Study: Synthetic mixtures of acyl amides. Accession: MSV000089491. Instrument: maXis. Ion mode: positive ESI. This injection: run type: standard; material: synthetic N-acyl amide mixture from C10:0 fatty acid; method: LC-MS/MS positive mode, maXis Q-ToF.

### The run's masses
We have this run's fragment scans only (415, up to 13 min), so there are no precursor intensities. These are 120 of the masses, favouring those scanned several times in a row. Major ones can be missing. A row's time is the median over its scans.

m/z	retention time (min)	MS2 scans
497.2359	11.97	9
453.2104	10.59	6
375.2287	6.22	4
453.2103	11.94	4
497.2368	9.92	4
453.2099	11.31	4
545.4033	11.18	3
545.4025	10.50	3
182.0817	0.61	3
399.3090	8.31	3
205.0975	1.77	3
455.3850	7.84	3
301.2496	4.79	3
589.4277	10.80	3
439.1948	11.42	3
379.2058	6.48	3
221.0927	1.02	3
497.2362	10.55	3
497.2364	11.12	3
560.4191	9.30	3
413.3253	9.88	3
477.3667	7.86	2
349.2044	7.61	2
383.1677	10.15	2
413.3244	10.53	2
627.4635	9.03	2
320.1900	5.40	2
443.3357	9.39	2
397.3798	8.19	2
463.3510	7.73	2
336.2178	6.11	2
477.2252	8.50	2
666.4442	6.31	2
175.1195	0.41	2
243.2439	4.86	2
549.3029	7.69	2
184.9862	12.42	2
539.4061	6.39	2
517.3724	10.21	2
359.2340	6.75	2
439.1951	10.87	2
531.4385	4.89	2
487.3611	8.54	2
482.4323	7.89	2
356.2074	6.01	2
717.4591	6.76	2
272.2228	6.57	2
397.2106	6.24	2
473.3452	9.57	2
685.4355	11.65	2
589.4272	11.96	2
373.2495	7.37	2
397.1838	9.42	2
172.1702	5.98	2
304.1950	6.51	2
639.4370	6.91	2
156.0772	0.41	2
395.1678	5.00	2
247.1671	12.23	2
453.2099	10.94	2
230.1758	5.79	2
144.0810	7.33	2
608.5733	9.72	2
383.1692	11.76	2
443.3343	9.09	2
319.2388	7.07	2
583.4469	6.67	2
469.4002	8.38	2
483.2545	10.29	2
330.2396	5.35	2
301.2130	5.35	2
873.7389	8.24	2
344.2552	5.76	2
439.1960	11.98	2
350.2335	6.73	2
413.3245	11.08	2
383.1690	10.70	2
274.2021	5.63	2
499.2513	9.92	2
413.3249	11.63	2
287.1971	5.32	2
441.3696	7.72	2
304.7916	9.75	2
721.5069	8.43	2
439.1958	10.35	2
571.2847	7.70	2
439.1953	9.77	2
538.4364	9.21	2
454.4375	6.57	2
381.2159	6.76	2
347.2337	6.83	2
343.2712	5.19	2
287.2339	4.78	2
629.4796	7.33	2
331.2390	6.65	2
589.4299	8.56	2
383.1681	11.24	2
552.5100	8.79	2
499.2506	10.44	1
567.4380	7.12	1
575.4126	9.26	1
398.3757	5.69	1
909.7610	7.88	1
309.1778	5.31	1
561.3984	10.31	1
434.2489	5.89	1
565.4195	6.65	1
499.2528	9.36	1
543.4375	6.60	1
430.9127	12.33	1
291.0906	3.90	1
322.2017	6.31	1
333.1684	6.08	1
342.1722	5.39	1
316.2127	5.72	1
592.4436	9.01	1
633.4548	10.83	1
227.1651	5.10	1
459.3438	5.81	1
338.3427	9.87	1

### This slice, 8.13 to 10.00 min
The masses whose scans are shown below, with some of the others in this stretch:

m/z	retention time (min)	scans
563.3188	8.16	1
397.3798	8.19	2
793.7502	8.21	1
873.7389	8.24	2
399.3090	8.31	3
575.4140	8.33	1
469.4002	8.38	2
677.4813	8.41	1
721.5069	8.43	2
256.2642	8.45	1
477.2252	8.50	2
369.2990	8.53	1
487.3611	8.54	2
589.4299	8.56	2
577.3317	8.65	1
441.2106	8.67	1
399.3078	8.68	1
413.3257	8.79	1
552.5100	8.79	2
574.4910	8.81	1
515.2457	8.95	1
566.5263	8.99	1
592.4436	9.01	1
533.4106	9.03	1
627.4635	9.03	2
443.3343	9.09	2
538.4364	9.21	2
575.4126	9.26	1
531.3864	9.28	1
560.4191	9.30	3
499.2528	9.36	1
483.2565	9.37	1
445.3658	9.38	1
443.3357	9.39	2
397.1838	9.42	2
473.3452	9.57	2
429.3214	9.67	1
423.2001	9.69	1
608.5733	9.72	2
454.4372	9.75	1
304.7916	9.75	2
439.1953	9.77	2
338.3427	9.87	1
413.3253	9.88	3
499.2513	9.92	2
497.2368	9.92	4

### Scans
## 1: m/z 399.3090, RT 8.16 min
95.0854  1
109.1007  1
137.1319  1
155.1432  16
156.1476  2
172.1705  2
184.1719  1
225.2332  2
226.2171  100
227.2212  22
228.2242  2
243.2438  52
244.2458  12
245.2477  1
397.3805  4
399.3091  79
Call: By mass alone: 155.1432 C10H19O+.

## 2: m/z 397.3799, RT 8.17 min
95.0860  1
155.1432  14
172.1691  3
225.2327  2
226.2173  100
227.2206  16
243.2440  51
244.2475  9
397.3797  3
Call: Tentatively N-[4-(decanoylamino)butyl]decanamide, CCCCCCCCCC(=O)NCCCCNC(=O)CCCCCCCCC or a related isomer (C24H48N2O2, [M+H]+). (p = 0.64). Class: Fatty Acyls.
Possible structures for C24H48N2O2 [M+H]+ (probability): N-[4-(decanoylamino)butyl]decanamide, CCCCCCCCCC(=O)NCCCCNC(=O)CCCCCCCCC (0.33); not listed (0.67)
Peak formulas, by exact mass: 155.1432 = C10H19O+; 226.2173 = C14H28NO+ loss of C10H21NO; 243.2440 = C14H31N2O+ loss of C10H18O; 397.3797 = precursor

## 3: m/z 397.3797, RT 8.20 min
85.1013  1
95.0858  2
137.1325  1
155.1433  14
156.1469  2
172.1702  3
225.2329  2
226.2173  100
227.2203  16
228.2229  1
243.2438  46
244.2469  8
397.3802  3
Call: Tentatively N-[4-(decanoylamino)butyl]decanamide, CCCCCCCCCC(=O)NCCCCNC(=O)CCCCCCCCC or a related isomer (C24H48N2O2, [M+H]+). (p = 0.64). Class: Fatty Acyls.
Possible structures for C24H48N2O2 [M+H]+ (probability): N-[4-(decanoylamino)butyl]decanamide, CCCCCCCCCC(=O)NCCCCNC(=O)CCCCCCCCC (0.33); not listed (0.67)
Peak formulas, by exact mass: 155.1433 = C10H19O+; 226.2173 = C14H28NO+ loss of C10H21NO; 243.2438 = C14H31N2O+ loss of C10H18O; 397.3802 = precursor

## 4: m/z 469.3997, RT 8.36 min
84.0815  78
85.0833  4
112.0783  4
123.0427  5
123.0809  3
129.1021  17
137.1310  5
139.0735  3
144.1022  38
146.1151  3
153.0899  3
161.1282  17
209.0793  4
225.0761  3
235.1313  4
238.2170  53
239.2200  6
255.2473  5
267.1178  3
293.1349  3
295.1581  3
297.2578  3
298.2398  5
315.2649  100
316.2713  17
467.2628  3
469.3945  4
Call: C27H53N2O4+; most likely C27H52N2O4 as [M+H]+. No structure assigned. (p = 0.71). Class: Carboxylic acids and derivatives.
Possible structures for C27H52N2O4 [M+H]+ (probability): methyl (2S)-2,6-bis(decanoylamino)hexanoate, CCCCCCCCCC(=O)NCCCCC(NC(=O)CCCCCCCCC)C(=O)OC (0.41); not listed (0.59)
Peak formulas, by exact mass: 84.0815 = C5H10N+; 129.1021 = C6H13N2O+; 144.1022 = C7H14NO2+; 161.1282 = C7H17N2O2+; 238.2170 = C15H28NO+; 315.2649 = C17H35N2O3+ loss of C10H18O

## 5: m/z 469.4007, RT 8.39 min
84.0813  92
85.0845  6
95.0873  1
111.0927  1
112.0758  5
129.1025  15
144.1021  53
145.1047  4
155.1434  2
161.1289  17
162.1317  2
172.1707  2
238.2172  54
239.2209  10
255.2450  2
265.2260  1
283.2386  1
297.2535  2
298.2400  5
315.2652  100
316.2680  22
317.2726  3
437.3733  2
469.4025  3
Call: C27H53N2O4+; most likely C27H52N2O4 as [M+H]+. No structure assigned. (p = 0.71). Class: Carboxylic acids and derivatives.
Possible structures for C27H52N2O4 [M+H]+ (probability): methyl (2S)-2,6-bis(decanoylamino)hexanoate, CCCCCCCCCC(=O)NCCCCC(NC(=O)CCCCCCCCC)C(=O)OC (0.41); not listed (0.59)
Peak formulas, by exact mass: 84.0813 = C5H10N+; 112.0758 = C6H10NO+; 129.1025 = C6H13N2O+; 144.1021 = C7H14NO2+; 161.1289 = C7H17N2O2+; 238.2172 = C15H28NO+; 315.2652 = C17H35N2O3+ loss of C10H18O; 469.4025 = precursor

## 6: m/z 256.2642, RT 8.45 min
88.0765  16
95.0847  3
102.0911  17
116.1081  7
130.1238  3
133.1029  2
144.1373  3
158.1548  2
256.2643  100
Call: Likely Palmitamide, CCCCCCCCCCCCCCCC(N)=O or a close isomer (C16H33NO, [M+H]+). (p = 0.76). Class: Fatty Acyls.
Peak formulas, by exact mass: 88.0765 = C4H10NO+ loss of C12H24; 102.0911 = C5H12NO+ loss of C11H22; 116.1081 = C6H14NO+ loss of C10H20; 130.1238 = C7H16NO+ loss of C9H18; 158.1548 = C9H20NO+ loss of C7H14; 256.2643 = precursor

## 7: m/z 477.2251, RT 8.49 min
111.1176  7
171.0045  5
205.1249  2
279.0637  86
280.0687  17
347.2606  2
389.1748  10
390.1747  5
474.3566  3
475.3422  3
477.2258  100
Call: Tentatively CC(C)C(=O)OCC(C)(C)C(OC(=O)c1ccccc1C(=O)OCc1ccccc1)C(C)C or a related isomer (C27H34O6, [M+Na]+). (p = 0.55). Class: Benzene and substituted derivatives.
Peak formulas, by exact mass: 111.1176 = C8H15+; 279.0637 = C15H12NaO4+ loss of C12H22O2; 477.2258 = precursor

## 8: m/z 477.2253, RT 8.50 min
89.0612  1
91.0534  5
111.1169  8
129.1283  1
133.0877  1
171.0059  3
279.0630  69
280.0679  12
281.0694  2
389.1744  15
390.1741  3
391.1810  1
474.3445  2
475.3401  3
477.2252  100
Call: Tentatively CC(C)C(=O)OCC(C)(C)C(OC(=O)c1ccccc1C(=O)OCc1ccccc1)C(C)C or a related isomer (C27H34O6, [M+Na]+). (p = 0.55). Class: Benzene and substituted derivatives.
Peak formulas, by exact mass: 111.1169 = C8H15+; 279.0630 = C15H12NaO4+ loss of C12H22O2; 477.2252 = precursor

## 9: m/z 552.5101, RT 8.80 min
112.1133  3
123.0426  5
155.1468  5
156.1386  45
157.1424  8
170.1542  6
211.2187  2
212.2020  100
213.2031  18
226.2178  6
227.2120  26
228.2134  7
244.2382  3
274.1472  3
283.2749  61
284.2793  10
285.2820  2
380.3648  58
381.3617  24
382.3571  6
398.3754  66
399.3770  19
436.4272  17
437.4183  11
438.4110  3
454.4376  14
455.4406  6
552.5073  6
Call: By mass alone: 170.1542 C10H20NO+, 156.1386 C9H18NO+.

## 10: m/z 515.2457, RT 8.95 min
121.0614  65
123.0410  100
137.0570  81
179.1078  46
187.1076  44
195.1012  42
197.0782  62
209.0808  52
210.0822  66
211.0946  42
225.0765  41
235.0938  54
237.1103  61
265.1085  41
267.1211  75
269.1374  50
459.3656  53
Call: Ion formula probably C21H35N6O9+. This spectrum alone may not be enough to confirm it. (p = 0.56).
Peak formulas, by exact mass: 121.0614 = C3H9N2O3+; 179.1078 = C11H15O2+; 187.1076 = C8H15N2O3+; 195.1012 = C11H15O3+; 209.0808 = C11H13O4+; 211.0946 = C7H11N6O2+; 225.0765 = C11H13O5+; 237.1103 = C9H13N6O2+; 267.1211 = C10H15N6O3+

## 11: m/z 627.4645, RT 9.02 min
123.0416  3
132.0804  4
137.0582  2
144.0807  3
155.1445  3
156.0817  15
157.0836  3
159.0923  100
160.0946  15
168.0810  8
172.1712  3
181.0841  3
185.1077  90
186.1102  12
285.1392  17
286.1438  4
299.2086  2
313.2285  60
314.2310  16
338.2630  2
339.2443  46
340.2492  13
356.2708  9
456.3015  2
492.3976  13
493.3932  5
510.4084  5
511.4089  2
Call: By mass alone: 159.0923 C10H11N2+, 156.0817 C11H10N+.

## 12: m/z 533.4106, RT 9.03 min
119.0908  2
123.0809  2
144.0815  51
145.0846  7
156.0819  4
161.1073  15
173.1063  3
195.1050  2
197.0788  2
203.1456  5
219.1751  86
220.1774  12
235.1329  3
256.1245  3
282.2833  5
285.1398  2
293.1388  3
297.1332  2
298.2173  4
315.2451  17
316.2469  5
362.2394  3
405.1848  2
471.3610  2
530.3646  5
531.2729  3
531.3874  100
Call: By mass alone: 161.1073 C10H13N2+, 144.0815 C10H10N+.

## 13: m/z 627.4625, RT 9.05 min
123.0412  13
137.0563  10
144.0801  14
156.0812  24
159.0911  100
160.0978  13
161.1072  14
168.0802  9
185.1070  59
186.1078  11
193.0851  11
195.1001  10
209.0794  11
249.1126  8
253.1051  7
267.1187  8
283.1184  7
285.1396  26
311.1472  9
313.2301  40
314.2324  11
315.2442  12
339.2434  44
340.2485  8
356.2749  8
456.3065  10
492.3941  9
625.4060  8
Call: By mass alone: 161.1072 C10H13N2+, 160.0978 C7H14NO3+, 156.0812 C11H10N+.

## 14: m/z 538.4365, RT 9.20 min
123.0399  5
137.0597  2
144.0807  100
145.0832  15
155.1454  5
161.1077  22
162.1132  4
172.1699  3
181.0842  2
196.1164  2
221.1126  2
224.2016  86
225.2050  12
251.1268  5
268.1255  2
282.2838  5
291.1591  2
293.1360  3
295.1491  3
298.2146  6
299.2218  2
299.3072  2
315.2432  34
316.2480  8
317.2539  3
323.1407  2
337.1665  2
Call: By mass alone: 161.1077 C10H13N2+, 144.0807 C10H10N+.

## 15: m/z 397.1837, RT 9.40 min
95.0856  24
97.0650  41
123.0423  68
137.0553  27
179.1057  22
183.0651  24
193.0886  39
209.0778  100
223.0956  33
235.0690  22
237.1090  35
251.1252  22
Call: Losses from the precursor: C6H10O4 to 251.1252. By mass alone: 97.0650 C6H9O+, 95.0856 C7H11+.

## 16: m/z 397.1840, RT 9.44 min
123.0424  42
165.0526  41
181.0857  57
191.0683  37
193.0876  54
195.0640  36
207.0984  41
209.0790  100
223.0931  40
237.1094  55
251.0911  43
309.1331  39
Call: Ion formula probably C18H30NaO8+. This spectrum alone may not be enough to confirm it. (p = 0.55).
Peak formulas, by exact mass: 123.0424 = C5H8NaO2+; 165.0526 = C7H10NaO3+; 181.0857 = C10H13O3+; 191.0683 = C9H12NaO3+; 195.0640 = C8H12NaO4+; 209.0790 = C9H14NaO4+ loss of C9H16O4; 237.1094 = C11H18NaO4+ loss of C7H12O4; 309.1331 = C16H21O6+

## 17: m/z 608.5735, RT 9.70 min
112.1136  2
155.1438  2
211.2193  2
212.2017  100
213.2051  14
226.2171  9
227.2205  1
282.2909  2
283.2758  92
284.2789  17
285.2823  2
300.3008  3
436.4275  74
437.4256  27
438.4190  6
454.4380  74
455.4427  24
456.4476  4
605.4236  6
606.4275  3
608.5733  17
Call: Tentative formulas, best first: C37H74N3O3+ 0.47.

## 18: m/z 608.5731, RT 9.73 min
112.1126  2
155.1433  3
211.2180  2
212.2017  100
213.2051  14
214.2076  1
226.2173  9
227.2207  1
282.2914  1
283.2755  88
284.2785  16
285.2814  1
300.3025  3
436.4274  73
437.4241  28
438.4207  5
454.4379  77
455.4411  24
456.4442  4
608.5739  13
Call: Tentative formulas, best first: C37H74N3O3+ 0.58. The first would be C37H73N3O3 as [M+H]+. If C37H74N3O3+: assigned product ions: 454.4379 C27H56N3O2+, 436.4274 C27H54N3O+, 283.2755 C17H35N2O+, 226.2173 C14H28NO+, 212.2017 C13H26NO+.

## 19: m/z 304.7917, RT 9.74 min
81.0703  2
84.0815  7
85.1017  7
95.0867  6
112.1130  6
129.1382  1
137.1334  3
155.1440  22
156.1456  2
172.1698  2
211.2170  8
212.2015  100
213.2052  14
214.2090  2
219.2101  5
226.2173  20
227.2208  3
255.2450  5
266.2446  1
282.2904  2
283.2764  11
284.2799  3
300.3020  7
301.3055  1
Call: By mass alone: 85.1017 C6H13+, 84.0815 C5H10N+.

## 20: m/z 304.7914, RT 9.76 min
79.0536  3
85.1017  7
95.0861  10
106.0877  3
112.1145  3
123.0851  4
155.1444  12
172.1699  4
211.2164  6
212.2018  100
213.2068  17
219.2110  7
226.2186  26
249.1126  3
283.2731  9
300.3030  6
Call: By mass alone: 95.0861 C7H11+, 85.1017 C6H13+.

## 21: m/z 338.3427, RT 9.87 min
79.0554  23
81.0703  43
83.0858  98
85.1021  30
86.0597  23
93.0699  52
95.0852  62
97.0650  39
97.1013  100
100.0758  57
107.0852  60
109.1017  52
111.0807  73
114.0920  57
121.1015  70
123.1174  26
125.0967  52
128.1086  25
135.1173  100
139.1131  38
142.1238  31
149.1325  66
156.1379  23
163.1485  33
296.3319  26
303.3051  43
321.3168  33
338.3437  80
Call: C22H44NO+; most likely C22H43NO as [M+H]+. No structure assigned. (p = 0.97). Class: Fatty Acyls.
Peak formulas, by exact mass: 81.0703 = C6H9+; 83.0858 = C6H11+; 85.1021 = C6H13+; 86.0597 = C4H8NO+; 93.0699 = C7H9+; 95.0852 = C7H11+; 97.0650 = C6H9O+; 97.1013 = C7H13+; 100.0758 = C5H10NO+; 107.0852 = C8H11+; 109.1017 = C8H13+; 111.0807 = C7H11O+; 114.0920 = C6H12NO+; 121.1015 = C9H13+; 123.1174 = C9H15+; 125.0967 = C8H13O+; 135.1173 = C10H15+; 142.1238 = C8H16NO+ loss of C14H28; 149.1325 = C11H17+; 156.1379 = C9H18NO+ loss of C13H26; 163.1485 = C12H19+; 296.3319 = C20H42N+ loss of C2H2O; 303.3051 = C22H39+ loss of H2O + NH3; 321.3168 = C22H41O+ loss of NH3; 338.3437 = precursor

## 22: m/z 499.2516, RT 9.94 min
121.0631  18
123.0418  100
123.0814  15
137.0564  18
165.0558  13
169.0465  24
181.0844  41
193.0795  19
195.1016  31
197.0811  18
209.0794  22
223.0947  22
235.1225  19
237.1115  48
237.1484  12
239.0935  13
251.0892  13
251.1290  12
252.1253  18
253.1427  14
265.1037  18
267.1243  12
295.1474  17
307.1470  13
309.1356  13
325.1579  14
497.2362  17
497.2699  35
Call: By mass alone: 123.0814 C8H11O+.

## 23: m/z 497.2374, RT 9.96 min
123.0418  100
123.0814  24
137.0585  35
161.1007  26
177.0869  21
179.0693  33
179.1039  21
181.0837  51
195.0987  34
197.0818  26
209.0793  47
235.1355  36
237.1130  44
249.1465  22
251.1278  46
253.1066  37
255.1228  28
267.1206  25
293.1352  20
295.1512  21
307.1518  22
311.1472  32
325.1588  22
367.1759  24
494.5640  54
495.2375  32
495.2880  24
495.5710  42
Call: By mass alone: 123.0814 C8H11O+.

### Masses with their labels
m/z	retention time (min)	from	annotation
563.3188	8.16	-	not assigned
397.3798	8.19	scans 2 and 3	tentatively N-[4-(decanoylamino)butyl]decanamide or an isomer, C24H48N2O2 [M+H]+, usually a lab contaminant
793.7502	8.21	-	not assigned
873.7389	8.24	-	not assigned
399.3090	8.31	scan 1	not assigned
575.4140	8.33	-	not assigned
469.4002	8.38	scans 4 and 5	probably C27H52N2O4 [M+H]+
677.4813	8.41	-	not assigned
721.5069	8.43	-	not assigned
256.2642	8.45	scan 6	likely Palmitamide or an isomer, C16H33NO [M+H]+, usually a lab contaminant
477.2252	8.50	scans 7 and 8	tentatively CC(C)C(=O)OCC(C)(C)C(OC(=O)c1ccccc1C(=O)OCc1ccccc1)C(C)C or an isomer, C27H34O6 [M+Na]+, usually a lab contaminant
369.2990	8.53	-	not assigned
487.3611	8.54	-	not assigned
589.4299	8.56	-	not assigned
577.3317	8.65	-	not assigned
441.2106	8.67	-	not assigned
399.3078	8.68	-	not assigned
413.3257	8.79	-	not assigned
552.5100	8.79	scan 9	not assigned
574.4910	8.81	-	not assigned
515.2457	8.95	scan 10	tentatively C21H35N6O9+
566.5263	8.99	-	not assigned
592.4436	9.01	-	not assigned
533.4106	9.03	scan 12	not assigned
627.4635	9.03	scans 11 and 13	not assigned
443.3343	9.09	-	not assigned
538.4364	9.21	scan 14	not assigned
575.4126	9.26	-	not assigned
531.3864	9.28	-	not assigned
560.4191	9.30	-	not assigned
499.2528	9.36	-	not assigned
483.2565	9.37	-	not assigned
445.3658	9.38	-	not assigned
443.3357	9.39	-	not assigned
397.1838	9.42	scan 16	tentatively C18H30NaO8+
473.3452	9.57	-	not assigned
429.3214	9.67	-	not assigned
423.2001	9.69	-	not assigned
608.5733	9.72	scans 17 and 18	not assigned
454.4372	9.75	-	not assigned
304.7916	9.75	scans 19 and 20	not assigned
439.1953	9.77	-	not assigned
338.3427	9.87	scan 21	probably C22H43NO [M+H]+
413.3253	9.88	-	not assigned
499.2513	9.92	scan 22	not assigned
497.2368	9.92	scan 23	not assigned